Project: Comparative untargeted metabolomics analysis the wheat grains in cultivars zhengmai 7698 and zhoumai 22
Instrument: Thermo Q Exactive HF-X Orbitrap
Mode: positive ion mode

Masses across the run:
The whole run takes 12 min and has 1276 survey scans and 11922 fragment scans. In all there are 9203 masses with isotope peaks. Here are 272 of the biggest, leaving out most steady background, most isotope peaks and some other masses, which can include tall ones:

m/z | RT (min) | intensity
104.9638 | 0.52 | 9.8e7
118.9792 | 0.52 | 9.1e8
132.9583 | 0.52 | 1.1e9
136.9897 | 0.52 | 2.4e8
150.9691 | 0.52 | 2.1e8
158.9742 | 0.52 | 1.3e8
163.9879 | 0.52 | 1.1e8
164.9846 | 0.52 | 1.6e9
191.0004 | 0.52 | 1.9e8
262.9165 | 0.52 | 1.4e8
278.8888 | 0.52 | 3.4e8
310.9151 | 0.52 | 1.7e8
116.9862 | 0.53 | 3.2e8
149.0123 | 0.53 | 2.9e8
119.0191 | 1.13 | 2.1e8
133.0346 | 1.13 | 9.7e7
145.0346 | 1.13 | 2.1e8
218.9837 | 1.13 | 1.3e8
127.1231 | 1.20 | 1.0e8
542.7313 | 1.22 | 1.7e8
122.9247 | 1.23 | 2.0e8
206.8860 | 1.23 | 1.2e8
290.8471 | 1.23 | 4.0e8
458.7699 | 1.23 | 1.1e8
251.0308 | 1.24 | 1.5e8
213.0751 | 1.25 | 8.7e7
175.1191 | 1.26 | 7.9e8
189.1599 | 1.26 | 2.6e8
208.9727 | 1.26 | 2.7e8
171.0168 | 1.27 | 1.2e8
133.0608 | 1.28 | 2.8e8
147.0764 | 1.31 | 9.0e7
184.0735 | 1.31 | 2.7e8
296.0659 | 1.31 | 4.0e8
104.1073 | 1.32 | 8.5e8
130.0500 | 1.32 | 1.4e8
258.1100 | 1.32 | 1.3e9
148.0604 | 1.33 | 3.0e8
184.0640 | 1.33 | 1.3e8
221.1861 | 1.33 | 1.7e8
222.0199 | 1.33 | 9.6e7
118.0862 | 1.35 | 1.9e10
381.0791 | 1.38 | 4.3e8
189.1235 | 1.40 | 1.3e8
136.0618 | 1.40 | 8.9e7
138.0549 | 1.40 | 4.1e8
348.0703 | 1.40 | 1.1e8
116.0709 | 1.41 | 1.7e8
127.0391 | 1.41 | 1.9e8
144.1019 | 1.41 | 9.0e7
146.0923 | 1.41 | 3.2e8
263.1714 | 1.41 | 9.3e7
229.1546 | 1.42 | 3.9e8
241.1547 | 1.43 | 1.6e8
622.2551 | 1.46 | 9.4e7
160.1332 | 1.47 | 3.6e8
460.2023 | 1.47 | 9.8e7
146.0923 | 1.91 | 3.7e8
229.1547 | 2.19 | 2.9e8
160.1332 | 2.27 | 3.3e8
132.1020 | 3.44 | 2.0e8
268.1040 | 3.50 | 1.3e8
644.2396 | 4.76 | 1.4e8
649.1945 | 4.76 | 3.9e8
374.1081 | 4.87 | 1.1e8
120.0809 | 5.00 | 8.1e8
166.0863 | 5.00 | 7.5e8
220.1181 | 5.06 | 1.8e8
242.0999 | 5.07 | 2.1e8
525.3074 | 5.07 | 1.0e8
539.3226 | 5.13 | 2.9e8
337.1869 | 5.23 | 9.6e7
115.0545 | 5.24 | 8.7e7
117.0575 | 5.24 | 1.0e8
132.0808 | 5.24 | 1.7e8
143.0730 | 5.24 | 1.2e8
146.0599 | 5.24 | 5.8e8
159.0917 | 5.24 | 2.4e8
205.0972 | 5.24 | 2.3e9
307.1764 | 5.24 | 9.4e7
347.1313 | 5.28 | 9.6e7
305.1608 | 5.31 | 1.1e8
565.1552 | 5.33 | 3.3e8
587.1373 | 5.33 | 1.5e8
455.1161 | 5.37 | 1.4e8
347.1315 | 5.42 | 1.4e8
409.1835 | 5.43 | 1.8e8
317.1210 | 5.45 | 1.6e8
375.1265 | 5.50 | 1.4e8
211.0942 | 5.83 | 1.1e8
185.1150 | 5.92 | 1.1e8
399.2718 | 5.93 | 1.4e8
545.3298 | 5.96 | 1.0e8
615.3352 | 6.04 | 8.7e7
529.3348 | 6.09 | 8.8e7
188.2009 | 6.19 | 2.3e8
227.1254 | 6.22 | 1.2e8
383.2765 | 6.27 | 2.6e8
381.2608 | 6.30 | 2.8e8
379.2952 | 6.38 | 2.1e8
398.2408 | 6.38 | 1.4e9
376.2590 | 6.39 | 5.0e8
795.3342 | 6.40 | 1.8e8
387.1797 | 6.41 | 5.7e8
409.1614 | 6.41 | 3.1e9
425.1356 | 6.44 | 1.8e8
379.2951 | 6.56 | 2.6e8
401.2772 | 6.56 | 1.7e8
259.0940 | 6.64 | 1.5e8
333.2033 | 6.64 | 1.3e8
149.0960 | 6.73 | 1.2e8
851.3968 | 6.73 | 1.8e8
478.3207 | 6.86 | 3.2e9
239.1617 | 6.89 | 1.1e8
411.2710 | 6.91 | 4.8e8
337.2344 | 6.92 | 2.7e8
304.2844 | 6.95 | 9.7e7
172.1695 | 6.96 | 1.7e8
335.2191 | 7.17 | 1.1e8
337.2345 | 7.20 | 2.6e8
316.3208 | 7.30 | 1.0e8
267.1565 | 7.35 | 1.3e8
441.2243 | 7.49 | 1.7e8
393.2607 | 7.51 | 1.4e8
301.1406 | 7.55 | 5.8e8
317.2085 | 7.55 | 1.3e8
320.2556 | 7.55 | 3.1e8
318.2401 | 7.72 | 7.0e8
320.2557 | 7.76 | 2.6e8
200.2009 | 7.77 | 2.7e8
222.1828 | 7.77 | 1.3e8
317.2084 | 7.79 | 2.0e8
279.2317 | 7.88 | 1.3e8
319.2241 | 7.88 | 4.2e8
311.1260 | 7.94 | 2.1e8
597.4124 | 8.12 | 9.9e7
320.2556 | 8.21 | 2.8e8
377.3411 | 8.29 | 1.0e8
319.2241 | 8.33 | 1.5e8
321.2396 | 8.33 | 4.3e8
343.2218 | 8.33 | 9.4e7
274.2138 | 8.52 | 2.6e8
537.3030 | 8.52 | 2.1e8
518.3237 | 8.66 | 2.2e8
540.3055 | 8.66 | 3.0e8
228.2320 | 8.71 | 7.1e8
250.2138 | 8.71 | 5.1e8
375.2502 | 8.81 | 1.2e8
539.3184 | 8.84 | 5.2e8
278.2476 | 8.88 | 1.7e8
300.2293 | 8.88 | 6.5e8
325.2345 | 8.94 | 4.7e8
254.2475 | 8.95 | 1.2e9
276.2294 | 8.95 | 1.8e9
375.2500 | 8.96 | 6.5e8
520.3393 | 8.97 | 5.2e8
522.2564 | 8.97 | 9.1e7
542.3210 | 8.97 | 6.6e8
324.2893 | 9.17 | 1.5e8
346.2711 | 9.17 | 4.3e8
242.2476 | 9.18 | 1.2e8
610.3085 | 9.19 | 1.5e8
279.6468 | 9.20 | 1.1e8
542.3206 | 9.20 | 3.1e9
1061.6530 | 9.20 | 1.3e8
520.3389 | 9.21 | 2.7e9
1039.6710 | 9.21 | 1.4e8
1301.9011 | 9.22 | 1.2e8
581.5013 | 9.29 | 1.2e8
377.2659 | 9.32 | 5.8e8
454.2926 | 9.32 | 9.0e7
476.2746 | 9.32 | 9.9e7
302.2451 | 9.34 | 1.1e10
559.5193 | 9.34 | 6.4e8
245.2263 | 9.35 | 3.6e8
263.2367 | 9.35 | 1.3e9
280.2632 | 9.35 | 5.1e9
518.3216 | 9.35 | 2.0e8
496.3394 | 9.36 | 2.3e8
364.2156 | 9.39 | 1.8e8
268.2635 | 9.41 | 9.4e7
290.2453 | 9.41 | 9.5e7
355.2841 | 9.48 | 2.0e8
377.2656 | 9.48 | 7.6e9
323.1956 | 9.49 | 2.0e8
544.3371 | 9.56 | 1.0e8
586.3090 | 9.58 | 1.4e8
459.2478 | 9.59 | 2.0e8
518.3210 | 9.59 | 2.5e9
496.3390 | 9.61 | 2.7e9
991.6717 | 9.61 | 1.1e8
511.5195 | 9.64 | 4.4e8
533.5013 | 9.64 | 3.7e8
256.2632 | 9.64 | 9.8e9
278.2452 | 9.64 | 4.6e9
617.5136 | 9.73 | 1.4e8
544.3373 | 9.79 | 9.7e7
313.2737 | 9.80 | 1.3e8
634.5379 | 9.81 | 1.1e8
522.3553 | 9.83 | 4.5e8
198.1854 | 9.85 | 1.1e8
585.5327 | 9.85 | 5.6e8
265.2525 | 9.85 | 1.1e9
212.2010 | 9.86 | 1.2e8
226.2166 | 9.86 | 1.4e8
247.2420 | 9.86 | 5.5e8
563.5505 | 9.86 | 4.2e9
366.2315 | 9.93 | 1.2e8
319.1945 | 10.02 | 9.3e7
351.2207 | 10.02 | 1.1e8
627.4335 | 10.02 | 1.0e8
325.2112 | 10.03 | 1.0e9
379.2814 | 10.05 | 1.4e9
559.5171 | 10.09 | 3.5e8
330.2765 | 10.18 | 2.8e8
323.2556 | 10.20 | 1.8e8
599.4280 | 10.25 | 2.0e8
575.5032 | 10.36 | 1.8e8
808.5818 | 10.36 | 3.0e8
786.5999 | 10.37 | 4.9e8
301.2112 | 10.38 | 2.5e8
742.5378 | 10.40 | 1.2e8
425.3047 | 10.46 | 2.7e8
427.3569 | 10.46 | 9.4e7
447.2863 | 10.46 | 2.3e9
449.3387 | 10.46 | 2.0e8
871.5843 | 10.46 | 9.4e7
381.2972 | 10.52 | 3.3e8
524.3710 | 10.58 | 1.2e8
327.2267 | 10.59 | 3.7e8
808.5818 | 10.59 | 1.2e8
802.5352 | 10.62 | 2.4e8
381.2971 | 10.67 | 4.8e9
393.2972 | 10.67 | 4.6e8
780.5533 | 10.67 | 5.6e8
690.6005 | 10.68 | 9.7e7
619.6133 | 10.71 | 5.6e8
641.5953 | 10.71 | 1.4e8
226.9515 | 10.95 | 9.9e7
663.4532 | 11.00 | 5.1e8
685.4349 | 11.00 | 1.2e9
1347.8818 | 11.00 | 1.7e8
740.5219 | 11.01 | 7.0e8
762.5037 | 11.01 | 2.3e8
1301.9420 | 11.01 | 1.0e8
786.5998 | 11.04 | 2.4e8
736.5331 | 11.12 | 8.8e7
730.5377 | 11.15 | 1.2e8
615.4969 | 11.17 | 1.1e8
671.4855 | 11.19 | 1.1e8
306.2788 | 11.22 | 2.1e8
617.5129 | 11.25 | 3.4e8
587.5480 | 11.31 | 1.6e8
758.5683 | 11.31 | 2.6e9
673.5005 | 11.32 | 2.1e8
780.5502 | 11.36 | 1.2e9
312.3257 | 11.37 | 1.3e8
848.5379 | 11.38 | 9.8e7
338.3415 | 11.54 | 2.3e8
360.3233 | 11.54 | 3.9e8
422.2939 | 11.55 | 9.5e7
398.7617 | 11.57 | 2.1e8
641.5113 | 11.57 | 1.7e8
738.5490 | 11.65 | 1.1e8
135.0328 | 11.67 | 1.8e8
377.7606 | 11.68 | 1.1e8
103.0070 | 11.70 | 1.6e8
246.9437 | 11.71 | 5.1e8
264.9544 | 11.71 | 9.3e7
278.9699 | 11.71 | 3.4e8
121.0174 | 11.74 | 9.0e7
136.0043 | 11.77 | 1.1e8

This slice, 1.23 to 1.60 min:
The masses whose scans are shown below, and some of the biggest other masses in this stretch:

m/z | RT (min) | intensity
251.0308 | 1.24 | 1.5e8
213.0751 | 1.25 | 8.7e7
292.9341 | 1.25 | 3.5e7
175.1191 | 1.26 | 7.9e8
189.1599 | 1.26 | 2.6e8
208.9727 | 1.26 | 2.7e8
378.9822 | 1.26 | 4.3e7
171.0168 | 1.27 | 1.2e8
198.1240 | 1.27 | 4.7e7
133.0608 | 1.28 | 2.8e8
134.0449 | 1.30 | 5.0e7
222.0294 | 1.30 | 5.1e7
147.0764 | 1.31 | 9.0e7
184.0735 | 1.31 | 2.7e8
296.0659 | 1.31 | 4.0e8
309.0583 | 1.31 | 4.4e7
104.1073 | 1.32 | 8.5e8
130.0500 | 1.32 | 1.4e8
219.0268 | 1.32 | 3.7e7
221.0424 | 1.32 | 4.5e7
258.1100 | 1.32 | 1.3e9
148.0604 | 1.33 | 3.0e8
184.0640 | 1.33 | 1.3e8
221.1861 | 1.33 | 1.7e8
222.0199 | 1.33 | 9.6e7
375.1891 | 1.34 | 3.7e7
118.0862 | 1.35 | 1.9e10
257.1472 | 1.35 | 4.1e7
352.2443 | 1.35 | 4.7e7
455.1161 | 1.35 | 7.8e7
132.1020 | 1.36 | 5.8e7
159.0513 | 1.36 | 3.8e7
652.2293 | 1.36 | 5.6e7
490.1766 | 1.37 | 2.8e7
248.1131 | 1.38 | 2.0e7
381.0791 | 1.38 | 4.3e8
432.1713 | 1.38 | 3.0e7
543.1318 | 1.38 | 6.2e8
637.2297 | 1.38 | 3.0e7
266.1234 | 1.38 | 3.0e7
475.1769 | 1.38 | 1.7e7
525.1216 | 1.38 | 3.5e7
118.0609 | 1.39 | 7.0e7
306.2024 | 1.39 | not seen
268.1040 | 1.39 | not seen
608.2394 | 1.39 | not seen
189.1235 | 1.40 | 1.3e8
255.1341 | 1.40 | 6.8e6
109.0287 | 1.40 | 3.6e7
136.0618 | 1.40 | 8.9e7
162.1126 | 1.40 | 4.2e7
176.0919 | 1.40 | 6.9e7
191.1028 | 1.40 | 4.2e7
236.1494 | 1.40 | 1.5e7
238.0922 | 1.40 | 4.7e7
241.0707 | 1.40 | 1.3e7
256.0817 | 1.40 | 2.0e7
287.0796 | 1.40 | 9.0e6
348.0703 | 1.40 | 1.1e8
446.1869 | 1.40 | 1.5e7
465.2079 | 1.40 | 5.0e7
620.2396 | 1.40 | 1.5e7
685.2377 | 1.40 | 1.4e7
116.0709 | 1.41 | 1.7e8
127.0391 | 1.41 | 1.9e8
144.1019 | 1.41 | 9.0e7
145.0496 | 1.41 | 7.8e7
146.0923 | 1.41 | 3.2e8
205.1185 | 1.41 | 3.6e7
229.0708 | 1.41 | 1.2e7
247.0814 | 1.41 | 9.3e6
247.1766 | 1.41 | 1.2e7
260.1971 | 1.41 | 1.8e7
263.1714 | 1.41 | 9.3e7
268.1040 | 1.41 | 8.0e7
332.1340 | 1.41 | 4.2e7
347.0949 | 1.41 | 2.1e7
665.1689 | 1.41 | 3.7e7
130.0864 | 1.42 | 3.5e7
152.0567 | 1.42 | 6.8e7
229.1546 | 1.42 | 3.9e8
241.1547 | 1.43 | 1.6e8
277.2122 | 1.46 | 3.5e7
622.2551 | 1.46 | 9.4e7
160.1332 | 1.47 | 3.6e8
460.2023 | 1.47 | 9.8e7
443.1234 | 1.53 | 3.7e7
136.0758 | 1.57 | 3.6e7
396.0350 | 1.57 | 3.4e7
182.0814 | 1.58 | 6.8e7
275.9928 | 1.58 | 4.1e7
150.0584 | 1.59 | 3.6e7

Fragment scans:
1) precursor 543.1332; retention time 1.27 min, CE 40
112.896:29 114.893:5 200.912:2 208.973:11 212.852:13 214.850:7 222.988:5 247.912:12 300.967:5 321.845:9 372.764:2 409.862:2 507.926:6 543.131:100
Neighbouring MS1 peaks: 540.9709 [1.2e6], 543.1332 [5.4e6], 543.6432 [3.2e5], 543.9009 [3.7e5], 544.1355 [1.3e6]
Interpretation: Ion formula probably C21H28NaO15+. A better scan would help confirm this.

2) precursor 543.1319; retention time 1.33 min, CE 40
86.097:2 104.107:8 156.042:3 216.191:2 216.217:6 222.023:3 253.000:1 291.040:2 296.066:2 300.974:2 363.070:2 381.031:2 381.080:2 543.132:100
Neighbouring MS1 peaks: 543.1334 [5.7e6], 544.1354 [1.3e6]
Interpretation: Precursor loses C6H10O5 to 381.080, C6H12O6 to 363.070. Low-mass fragments fit 104.107 C5H14NO+, 86.097 C5H12N+. Possible markers: 104.107 (choline), 86.097 (leucine or isoleucine immonium).

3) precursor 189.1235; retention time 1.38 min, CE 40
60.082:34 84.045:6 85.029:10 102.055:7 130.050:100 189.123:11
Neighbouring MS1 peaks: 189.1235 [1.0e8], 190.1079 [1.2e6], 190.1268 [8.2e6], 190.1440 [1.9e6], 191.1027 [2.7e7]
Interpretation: Composition C8H17N2O3+; not identified further. (p = 1.00).
Assigned peaks: 60.082 = C3H10N+ | 84.045 = C4H6NO+ | 85.029 = C4H5O2+ | 102.055 = C4H8NO2+ | 130.050 = C5H8NO3+ | 189.123 = precursor

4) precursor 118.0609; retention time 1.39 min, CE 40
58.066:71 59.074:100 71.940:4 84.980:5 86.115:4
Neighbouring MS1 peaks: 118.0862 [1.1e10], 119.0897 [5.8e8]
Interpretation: Ion formula probably C3H8N3O2+. The spectrum may be mixed.

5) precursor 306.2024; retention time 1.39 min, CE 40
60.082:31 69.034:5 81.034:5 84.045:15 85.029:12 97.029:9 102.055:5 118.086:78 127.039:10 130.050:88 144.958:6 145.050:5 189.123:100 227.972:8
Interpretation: Low-mass fragments fit 130.050 C5H8NO3+, 127.039 C6H7O3+, 118.086 C5H12NO2+, 102.055 C4H8NO2+, 97.029 C5H5O2+, 85.029 C4H5O2+, 84.045 C4H6NO+, 69.034 C4H5O+, 60.082 C3H10N+. Possible markers: 84.045 (glutamate or glutamine fragment).

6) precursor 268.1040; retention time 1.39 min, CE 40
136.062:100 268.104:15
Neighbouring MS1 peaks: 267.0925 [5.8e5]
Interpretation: Likely Adenosine, Nc1ncnc2c1ncn2C1OC(CO)C(O)C1O or a close isomer (C10H13N5O4, [M+H]+). (p = 0.70).
Assigned peaks: 136.062 = C5H6N5+ | 268.104 = precursor
Ranked candidates for C10H13N5O4 [M+H]+: 0.45 Adenosine, Nc1ncnc2c1ncn2C1OC(CO)C(O)C1O | 0.55 other

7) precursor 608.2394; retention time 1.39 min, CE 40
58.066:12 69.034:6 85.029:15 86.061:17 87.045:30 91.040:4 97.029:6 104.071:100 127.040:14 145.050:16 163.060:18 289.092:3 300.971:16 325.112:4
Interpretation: Ion formula probably C22H42NO18+. (p = 0.73).
Assigned peaks: 69.034 = C4H5O+ | 85.029 = C4H5O2+ | 87.045 = C4H7O2+ | 91.040 = C3H7O3+ | 97.029 = C5H5O2+ | 127.040 = C6H7O3+ | 145.050 = C6H9O4+ | 163.060 = C6H11O5+

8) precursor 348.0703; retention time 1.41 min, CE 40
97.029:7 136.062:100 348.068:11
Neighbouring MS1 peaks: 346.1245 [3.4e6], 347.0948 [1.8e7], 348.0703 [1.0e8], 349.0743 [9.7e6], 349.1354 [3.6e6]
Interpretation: [M+H]+ of C10H14N5O7P, probably adenosine 5'-monophosphate, Nc1ncnc2c1ncn2C1OC(COP(=O)(O)O)C(O)C1O. (p = 0.79). Likely class: Purine nucleotides.
Assigned peaks: 97.029 = C5H5O2+ | 348.068 = precursor
Ranked candidates for C10H14N5O7P [M+H]+: 0.79 adenosine 5'-monophosphate, Nc1ncnc2c1ncn2C1OC(COP(=O)(O)O)C(O)C1O | 0.05 2'-Adenylic acid, Nc1ncnc2c1ncn2C1OC(CO)C(O)C1OP(=O)(O)O | 0.04 3'-AMP, Nc1ncnc2c1ncn2C1OC(CO)C(OP(=O)(O)O)C1O | 0.03 7-(5-O-phosphono-ribofuranosyl)-7H-purin-2-amine, N=c1nc2ncn(C3OC(COP(=O)(O)O)C(O)C3O)c2c[nH]1 | 0.09 other

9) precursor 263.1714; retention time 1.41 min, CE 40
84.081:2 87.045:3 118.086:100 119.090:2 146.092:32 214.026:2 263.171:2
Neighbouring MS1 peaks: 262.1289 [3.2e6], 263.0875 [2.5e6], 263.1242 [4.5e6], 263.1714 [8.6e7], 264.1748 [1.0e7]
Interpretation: Formula candidates: C10H23N4O4+, score 0.86. Top candidate: [M+H]+ of C10H22N4O4. If C10H23N4O4+: fragments: 146.092 C5H12N3O2+, 118.086 C5H12NO2+.

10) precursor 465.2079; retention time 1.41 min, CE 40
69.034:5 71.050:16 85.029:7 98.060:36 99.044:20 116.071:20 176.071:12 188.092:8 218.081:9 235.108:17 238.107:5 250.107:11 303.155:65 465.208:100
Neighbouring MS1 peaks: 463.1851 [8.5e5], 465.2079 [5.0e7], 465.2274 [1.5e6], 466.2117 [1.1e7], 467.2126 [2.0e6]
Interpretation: Tentatively COC1=C(NC(CCC(N)=O)COC2OC(CO)C(O)C(O)C2O)CC(O)(CO)CC1=O or a related isomer (C19H32N2O11, [M+H]+). (p = 0.52).
Assigned peaks: 69.034 = C4H5O+ | 71.050 = C4H7O+ | 85.029 = C4H5O2+ | 98.060 = C5H8NO+ | 99.044 = C5H7O2+ | 116.071 = C5H10NO2+ | 176.071 = C10H10NO2+ | 188.092 = C8H14NO4+ | 218.081 = C12H12NO3+ | 235.108 = C12H15N2O3+ | 238.107 = C12H16NO4+ | 250.107 = C13H16NO4+ | 303.155 = C13H23N2O6+ | 465.208 = precursor
Ranked candidates for C19H32N2O11 [M+H]+: 0.26 COC1=C(NC(CCC(N)=O)COC2OC(CO)C(O)C(O)C2O)CC(O)(CO)CC1=O | 0.13 COC1=C(NC(CCC(N)=O)COC2C(CO)OC(O)C(O)C2O)CC(O)(CO)CC1=O | 0.61 other

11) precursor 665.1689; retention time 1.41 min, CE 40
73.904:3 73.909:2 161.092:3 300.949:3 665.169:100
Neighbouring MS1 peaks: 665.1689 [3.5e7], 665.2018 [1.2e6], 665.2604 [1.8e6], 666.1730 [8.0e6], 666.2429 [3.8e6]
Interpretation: Composition C25H38KO18+; not identified further. Another ion of the same compound would help confirm this.

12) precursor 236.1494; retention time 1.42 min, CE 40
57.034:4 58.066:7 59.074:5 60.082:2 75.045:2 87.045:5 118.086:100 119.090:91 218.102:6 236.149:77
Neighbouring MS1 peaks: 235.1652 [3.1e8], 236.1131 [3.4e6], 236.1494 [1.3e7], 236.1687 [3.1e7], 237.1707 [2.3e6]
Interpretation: Ion formula probably C10H22NO5+. (p = 0.51) The spectrum may be mixed.
Assigned peaks: 58.066 = C3H8N+ | 87.045 = C4H7O2+ | 118.086 = C5H12NO2+ | 236.149 = precursor

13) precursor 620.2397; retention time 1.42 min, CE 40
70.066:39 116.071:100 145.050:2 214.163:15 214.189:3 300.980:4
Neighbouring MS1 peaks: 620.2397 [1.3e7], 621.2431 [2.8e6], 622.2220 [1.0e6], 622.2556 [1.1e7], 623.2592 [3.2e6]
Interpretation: Ion formula probably C23H42NO18+. (p = 0.56).
Assigned peaks: 70.066 = C4H8N+ | 116.071 = C5H10NO2+

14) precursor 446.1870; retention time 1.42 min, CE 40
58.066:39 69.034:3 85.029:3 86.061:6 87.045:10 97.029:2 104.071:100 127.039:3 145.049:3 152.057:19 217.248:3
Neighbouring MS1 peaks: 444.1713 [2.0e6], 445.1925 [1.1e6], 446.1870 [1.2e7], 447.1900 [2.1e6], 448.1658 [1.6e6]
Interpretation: Low-mass fragments fit 104.071 C4H10NO2+, 87.045 C4H7O2+, 86.061 C4H8NO+, 58.066 C3H8N+.

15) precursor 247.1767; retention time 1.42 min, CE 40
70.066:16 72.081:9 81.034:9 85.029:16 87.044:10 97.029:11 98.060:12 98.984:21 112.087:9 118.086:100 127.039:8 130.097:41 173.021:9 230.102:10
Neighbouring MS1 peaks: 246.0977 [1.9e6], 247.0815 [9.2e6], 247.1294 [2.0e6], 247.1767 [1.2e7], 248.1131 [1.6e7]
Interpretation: Low-mass fragments fit 130.097 C5H12N3O+, 118.086 C5H12NO2+, 112.087 C5H10N3+, 98.060 C5H8NO+, 81.034 C5H5O+, 72.081 C4H10N+, 70.066 C4H8N+. Possible markers: 70.066 (proline immonium). Formula candidates: C10H23N4O3+, score 0.40. The spectrum may be mixed.

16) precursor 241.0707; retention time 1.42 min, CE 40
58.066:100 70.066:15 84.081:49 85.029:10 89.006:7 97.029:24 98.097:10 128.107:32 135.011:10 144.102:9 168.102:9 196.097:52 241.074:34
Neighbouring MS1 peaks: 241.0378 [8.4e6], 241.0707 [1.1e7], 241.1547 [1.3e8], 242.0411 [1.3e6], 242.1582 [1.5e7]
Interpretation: Low-mass fragments fit 97.029 C5H5O2+, 85.029 C4H5O2+, 70.066 C4H8N+, 58.066 C3H8N+. The spectrum may be mixed.

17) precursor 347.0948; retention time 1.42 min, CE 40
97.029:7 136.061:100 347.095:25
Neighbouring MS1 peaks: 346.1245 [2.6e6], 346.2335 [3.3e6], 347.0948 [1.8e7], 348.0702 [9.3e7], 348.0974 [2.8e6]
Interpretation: Composition C12H20NaO10+; not identified further. Another ion of the same compound would help confirm this. Some main peaks are unassigned, so the spectrum may be mixed.

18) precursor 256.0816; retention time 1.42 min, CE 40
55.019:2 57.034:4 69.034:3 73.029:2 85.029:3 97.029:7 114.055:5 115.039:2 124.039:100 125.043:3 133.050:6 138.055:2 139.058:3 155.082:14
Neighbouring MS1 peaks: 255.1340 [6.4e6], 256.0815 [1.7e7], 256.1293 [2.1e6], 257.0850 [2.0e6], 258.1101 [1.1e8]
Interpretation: Tentatively ribosylnicotinic acid, O=C([O-])c1ccc[n+](C2OC(CO)C(O)C2O)c1 (C11H13NO6, [M+H]+). (p = 0.69).
Assigned peaks: 97.029 = C5H5O2+ | 114.055 = C5H8NO2+ | 124.039 = C6H6NO2+ | 133.050 = C5H9O4+
Ranked candidates for C11H13NO6 [M+H]+: 0.69 ribosylnicotinic acid, O=C([O-])c1ccc[n+](C2OC(CO)C(O)C2O)c1 | 0.06 O=C([O-])c1ccc[n+](C2OCC(O)C(O)C2O)c1 | 0.25 other

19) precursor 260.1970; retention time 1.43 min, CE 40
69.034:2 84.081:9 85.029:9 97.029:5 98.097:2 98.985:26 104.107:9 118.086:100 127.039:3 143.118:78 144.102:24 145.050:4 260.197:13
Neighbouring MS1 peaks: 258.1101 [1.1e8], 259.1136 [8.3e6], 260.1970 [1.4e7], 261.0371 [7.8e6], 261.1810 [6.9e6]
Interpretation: Ion formula probably C12H26N3O3+. (p = 0.77). Likely class: Carboxylic acids and derivatives.
Assigned peaks: 84.081 = C5H10N+ | 85.029 = C4H5O2+ | 97.029 = C5H5O2+ | 104.107 = C5H14NO+ | 118.086 = C5H12NO2+ | 143.118 = C7H15N2O+ | 144.102 = C7H14NO2+ | 260.197 = precursor

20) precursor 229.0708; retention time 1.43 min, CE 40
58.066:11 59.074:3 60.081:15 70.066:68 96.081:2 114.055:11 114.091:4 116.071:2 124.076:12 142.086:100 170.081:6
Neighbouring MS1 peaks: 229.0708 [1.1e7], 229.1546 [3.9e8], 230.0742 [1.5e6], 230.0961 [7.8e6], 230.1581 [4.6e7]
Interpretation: Low-mass fragments fit 124.076 C7H10NO+, 70.066 C4H8N+, 58.066 C3H8N+. Possible markers: 70.066 (proline immonium). The spectrum may be mixed.

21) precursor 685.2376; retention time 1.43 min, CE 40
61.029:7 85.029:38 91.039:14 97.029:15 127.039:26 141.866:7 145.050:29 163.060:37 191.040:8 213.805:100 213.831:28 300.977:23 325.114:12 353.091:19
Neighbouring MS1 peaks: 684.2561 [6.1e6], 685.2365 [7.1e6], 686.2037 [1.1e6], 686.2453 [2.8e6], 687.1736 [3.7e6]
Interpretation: Ion formula probably C24H45O22+. A better scan would help confirm this. (p = 0.77).
Assigned peaks: 61.029 = C2H5O2+ | 85.029 = C4H5O2+ | 91.039 = C3H7O3+ | 97.029 = C5H5O2+ | 127.039 = C6H7O3+ | 145.050 = C6H9O4+ | 163.060 = C6H11O5+ | 325.114 = C12H21O10+

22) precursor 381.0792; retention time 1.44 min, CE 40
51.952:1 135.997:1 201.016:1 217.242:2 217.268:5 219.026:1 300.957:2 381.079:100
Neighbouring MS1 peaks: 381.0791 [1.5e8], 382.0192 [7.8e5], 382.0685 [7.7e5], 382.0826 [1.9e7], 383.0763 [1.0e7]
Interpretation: Composition C15H18NaO10+; not identified further. Possibly formed in the source.

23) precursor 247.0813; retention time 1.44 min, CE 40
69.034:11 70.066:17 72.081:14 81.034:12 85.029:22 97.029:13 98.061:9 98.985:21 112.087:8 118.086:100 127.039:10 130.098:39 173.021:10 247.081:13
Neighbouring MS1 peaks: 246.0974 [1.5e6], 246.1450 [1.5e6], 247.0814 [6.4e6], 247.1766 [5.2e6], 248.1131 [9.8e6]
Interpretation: Low-mass fragments fit 127.039 C6H7O3+, 112.087 C5H10N3+, 98.061 C5H8NO+, 97.029 C5H5O2+, 85.029 C4H5O2+, 81.034 C5H5O+, 72.081 C4H10N+, 70.066 C4H8N+, 69.034 C4H5O+. Possible markers: 70.066 (proline immonium). The spectrum may be mixed.

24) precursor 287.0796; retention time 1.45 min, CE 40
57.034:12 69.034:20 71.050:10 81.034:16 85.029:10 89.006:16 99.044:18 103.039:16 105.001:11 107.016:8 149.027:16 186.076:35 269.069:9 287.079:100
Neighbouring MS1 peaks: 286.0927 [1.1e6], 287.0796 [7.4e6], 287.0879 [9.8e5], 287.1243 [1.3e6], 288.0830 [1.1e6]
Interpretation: Precursor loses H2O to 269.069, C6H12O6 to 107.016. Low-mass fragments fit 103.039 C4H7O3+, 99.044 C5H7O2+, 85.029 C4H5O2+, 81.034 C5H5O+, 71.050 C4H7O+, 69.034 C4H5O+, 57.034 C3H5O+.

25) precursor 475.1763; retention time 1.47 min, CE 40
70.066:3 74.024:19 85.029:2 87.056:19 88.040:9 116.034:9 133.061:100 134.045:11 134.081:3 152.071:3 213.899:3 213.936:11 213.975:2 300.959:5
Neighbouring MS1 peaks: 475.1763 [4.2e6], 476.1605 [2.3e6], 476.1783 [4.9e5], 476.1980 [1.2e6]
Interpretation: Low-mass fragments fit 116.034 C4H6NO3+, 88.040 C3H6NO2+, 87.056 C3H7N2O+, 74.024 C2H4NO2+. Formula candidates: C16H31N2O14+, score 0.25.

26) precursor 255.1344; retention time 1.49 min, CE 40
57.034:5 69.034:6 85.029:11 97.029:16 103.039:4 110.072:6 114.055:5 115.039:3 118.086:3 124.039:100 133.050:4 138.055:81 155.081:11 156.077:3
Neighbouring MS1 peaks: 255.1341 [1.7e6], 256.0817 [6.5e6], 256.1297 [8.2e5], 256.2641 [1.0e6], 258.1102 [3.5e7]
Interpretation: Ion formula probably C12H19N2O4+. (p = 0.57).
Assigned peaks: 57.034 = C3H5O+ | 69.034 = C4H5O+ | 85.029 = C4H5O2+ | 97.029 = C5H5O2+ | 114.055 = C5H8NO2+ | 124.039 = C6H6NO2+ | 133.050 = C5H9O4+ | 138.055 = C7H8NO2+ | 155.081 = C7H11N2O2+

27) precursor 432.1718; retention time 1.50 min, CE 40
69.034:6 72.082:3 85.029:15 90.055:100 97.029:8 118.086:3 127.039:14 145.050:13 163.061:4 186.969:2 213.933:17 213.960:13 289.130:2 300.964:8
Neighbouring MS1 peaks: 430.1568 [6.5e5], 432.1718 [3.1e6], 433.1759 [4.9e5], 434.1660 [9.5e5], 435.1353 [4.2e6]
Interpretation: Formula candidates: C15H30NO13+, score 0.51. If C15H30NO13+: fragment formulas: 163.061 C6H11O5+, 145.050 C6H9O4+, 127.039 C6H7O3+, 97.029 C5H5O2+, 85.029 C4H5O2+, 69.034 C4H5O+.

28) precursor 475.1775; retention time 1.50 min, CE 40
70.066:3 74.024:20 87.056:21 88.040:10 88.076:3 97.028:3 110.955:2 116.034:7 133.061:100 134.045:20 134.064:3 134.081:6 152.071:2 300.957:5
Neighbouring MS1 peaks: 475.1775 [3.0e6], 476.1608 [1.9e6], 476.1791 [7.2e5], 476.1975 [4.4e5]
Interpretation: Low-mass fragments fit 134.081 C5H12NO3+, 116.034 C4H6NO3+, 88.040 C3H6NO2+, 87.056 C3H7N2O+, 74.024 C2H4NO2+. Formula candidates: C16H31N2O14+, score 0.28.

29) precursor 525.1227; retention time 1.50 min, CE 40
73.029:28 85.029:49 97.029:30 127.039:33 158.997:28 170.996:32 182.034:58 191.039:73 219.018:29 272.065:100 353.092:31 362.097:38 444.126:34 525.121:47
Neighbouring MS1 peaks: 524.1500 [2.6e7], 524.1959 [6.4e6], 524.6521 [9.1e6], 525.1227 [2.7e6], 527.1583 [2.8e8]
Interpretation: Ion formula probably C21H26NaO14+. Another ion of the same compound would help confirm this. The spectrum may be mixed.

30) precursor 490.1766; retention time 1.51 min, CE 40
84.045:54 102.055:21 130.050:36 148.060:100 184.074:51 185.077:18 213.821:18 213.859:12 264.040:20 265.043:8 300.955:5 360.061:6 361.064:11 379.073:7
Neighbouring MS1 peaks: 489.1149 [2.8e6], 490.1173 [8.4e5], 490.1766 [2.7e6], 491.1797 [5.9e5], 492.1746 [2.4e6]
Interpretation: Low-mass fragments fit 130.050 C5H8NO3+, 102.055 C4H8NO2+, 84.045 C4H6NO+. Possible markers: 84.045 (glutamate or glutamine fragment).

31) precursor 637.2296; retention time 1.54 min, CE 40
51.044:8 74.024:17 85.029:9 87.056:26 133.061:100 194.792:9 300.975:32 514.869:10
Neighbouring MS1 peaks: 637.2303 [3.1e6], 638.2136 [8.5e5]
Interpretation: Low-mass fragments fit 87.056 C3H7N2O+, 85.029 C4H5O2+, 74.024 C2H4NO2+.

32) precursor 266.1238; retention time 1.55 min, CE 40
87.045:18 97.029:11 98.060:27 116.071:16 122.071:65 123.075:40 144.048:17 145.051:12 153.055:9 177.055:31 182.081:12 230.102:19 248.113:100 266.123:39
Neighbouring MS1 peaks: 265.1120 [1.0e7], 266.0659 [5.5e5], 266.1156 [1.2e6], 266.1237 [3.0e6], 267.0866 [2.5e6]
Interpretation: Tentatively 1-[(3-carboxypropyl)amino]-1-deoxy-fructofuranose, O=C(O)CCCNCC1(O)OC(CO)C(O)C1O or a related isomer (C10H19NO7, [M+H]+). (p = 0.51). Likely class: Carboxylic acids and derivatives.
Assigned peaks: 87.045 = C4H7O2+ | 97.029 = C5H5O2+ | 98.060 = C5H8NO+ | 116.071 = C5H10NO2+ | 153.055 = C8H9O3+ | 177.055 = C10H9O3+ | 182.081 = C9H12NO3+ | 230.102 = C10H16NO5+ | 248.113 = C10H18NO6+ | 266.123 = precursor
Ranked candidates for C10H19NO7 [M+H]+: 0.37 1-[(3-carboxypropyl)amino]-1-deoxy-fructofuranose, O=C(O)CCCNCC1(O)OC(CO)C(O)C1O | 0.03 O=C(O)CCCNCC1(O)OCC(O)C(O)C1O | 0.60 other

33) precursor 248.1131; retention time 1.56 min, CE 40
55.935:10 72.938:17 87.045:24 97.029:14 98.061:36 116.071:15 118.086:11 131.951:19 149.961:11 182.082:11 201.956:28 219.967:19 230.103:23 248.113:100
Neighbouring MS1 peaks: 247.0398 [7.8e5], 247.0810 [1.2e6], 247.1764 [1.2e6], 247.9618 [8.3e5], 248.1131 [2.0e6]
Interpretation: Elutes with scan 32, and the two masses fit one molecule, C10H19NO7, as [M+H]+ there and [M+H-H2O]+ here. The ion is then C10H18NO6+.
Assigned peaks: 87.045 = C4H7O2+ | 97.029 = C5H5O2+ | 98.061 = C5H8NO+ | 116.071 = C5H10NO2+ | 118.086 = C5H12NO2+ | 182.082 = C9H12NO3+ | 230.103 = C10H16NO5+ | 248.113 = precursor

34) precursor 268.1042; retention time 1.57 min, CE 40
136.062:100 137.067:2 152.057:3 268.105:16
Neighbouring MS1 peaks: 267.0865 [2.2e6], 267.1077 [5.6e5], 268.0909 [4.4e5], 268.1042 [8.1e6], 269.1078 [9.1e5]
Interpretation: Likely Adenosine, Nc1ncnc2c1ncn2C1OC(CO)C(O)C1O or a close isomer (C10H13N5O4, [M+H]+). (p = 0.70).
Assigned peaks: 136.062 = C5H6N5+ | 268.105 = precursor
Ranked candidates for C10H13N5O4 [M+H]+: 0.45 Adenosine, Nc1ncnc2c1ncn2C1OC(CO)C(O)C1O | 0.55 other

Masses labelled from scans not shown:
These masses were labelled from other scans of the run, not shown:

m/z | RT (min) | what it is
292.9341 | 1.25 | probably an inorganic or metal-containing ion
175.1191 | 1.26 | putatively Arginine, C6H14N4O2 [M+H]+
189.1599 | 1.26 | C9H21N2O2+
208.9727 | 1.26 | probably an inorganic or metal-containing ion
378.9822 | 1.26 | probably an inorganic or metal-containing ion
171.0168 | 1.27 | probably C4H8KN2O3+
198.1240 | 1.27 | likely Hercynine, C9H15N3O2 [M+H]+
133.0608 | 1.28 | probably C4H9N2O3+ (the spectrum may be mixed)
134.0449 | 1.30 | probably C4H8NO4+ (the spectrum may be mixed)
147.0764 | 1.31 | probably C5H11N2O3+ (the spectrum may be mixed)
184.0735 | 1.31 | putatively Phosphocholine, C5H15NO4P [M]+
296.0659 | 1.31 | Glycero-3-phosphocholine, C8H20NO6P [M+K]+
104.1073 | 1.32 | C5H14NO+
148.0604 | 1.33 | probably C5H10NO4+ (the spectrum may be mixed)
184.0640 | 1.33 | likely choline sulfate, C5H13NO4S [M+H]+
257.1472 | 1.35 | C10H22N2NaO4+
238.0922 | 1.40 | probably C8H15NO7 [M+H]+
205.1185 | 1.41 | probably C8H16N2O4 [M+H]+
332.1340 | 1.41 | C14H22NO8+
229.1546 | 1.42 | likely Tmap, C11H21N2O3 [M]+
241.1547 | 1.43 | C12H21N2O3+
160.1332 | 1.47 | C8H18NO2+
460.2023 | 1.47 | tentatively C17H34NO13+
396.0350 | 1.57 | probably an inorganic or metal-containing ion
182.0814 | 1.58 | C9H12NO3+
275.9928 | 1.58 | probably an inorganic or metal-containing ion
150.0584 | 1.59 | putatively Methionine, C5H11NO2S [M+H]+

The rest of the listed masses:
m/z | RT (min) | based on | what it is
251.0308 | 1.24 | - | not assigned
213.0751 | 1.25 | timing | probably [M+K]+ of the molecule that gives 175.1191 (putatively Arginine)
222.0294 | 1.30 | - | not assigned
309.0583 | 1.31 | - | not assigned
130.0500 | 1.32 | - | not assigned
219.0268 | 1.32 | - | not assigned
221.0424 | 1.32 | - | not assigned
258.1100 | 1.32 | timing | probably [M+H]+ of the molecule that gives 296.0659 (Glycero-3-phosphocholine)
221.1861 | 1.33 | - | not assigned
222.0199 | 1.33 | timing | probably [M+K]+ of the molecule that gives 184.0640 (likely choline sulfate)
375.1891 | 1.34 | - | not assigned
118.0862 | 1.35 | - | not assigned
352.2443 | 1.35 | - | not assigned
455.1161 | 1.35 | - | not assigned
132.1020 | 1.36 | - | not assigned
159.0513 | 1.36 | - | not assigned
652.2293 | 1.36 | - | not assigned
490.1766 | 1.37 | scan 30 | not assigned
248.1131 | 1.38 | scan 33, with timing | probably [M+H-H2O]+ of the molecule that gives 266.1234 (C10H19NO7)
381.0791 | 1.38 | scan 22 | probably C15H18NaO10+
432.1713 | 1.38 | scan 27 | not assigned
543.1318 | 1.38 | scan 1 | tentatively C21H28NaO15+
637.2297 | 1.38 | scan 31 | not assigned
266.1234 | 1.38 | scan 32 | tentatively 1-[(3-carboxypropyl)amino]-1-deoxy-fructofuranose or an isomer, C10H19NO7 [M+H]+
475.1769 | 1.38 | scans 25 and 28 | not assigned
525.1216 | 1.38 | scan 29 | tentatively C21H26NaO14+ (the spectrum may be mixed)
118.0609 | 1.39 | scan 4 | tentatively C3H8N3O2+ (the spectrum may be mixed)
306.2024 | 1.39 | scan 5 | not assigned
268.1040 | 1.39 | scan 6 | likely Adenosine or an isomer, C10H13N5O4 [M+H]+ (not in the survey scan, so doubtful)
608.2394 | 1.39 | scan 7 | tentatively C22H42NO18+ (not in the survey scan, so doubtful)
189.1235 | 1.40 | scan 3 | C8H17N2O3+
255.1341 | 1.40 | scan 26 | tentatively C12H19N2O4+
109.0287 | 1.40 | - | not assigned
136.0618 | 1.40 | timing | probably an in-source fragment of the molecule that gives 348.0703 (likely adenosine 5'-monophosphate)
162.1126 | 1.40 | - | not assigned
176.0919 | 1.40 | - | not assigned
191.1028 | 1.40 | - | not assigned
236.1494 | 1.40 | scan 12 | tentatively C10H22NO5+ (the spectrum may be mixed)
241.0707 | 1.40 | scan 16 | not assigned
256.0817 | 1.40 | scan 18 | tentatively ribosylnicotinic acid, C11H13NO6 [M+H]+
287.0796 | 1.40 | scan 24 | not assigned
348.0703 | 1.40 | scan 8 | likely adenosine 5'-monophosphate, C10H14N5O7P [M+H]+
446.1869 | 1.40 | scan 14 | not assigned
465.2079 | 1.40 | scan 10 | tentatively COC1=C(NC(CCC(N)=O)COC2OC(CO)C(O)C(O)C2O)CC(O)(CO)CC1=O or an isomer, C19H32N2O11 [M+H]+
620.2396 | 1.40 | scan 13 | tentatively C23H42NO18+
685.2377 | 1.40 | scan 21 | tentatively C24H45O22+
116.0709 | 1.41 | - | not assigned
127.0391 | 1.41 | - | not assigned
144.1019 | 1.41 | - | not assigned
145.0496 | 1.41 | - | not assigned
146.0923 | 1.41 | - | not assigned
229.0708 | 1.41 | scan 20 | not assigned
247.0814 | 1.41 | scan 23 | not assigned
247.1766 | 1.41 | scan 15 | not assigned
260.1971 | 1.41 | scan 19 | tentatively C12H26N3O3+
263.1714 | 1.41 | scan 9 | not assigned
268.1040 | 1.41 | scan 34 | likely Adenosine or an isomer, C10H13N5O4 [M+H]+
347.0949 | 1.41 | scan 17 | probably C12H20NaO10+ (the spectrum may be mixed)
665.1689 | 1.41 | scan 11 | probably C25H38KO18+
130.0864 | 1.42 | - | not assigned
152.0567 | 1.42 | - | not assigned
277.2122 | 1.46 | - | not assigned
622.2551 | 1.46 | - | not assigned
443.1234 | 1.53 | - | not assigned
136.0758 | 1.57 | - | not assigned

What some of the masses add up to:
- At 1.26 min, 2 masses probably come from one molecule, putatively Arginine (C6H14N4O2): 175.1191 [M+H]+ and 213.0751 [M+K]+.
- At 1.31 min, 2 masses probably come from one molecule, Glycero-3-phosphocholine (C8H20NO6P): 296.0659 [M+K]+ and 258.1100 [M+H]+.
- At 1.33 min, 2 masses probably come from one molecule, likely choline sulfate (C5H13NO4S): 184.0640 [M+H]+ and 222.0199 [M+K]+.
- At 1.38 min, 2 masses probably come from one molecule, tentatively 1-[(3-carboxypropyl)amino]-1-deoxy-fructofuranose or an isomer (C10H19NO7): 266.1234 [M+H]+ and 248.1131 [M+H-H2O]+.
- At 1.40 min, 2 masses probably come from one molecule, likely adenosine 5'-monophosphate (C10H14N5O7P): 348.0703 [M+H]+ and 136.0618 fragment.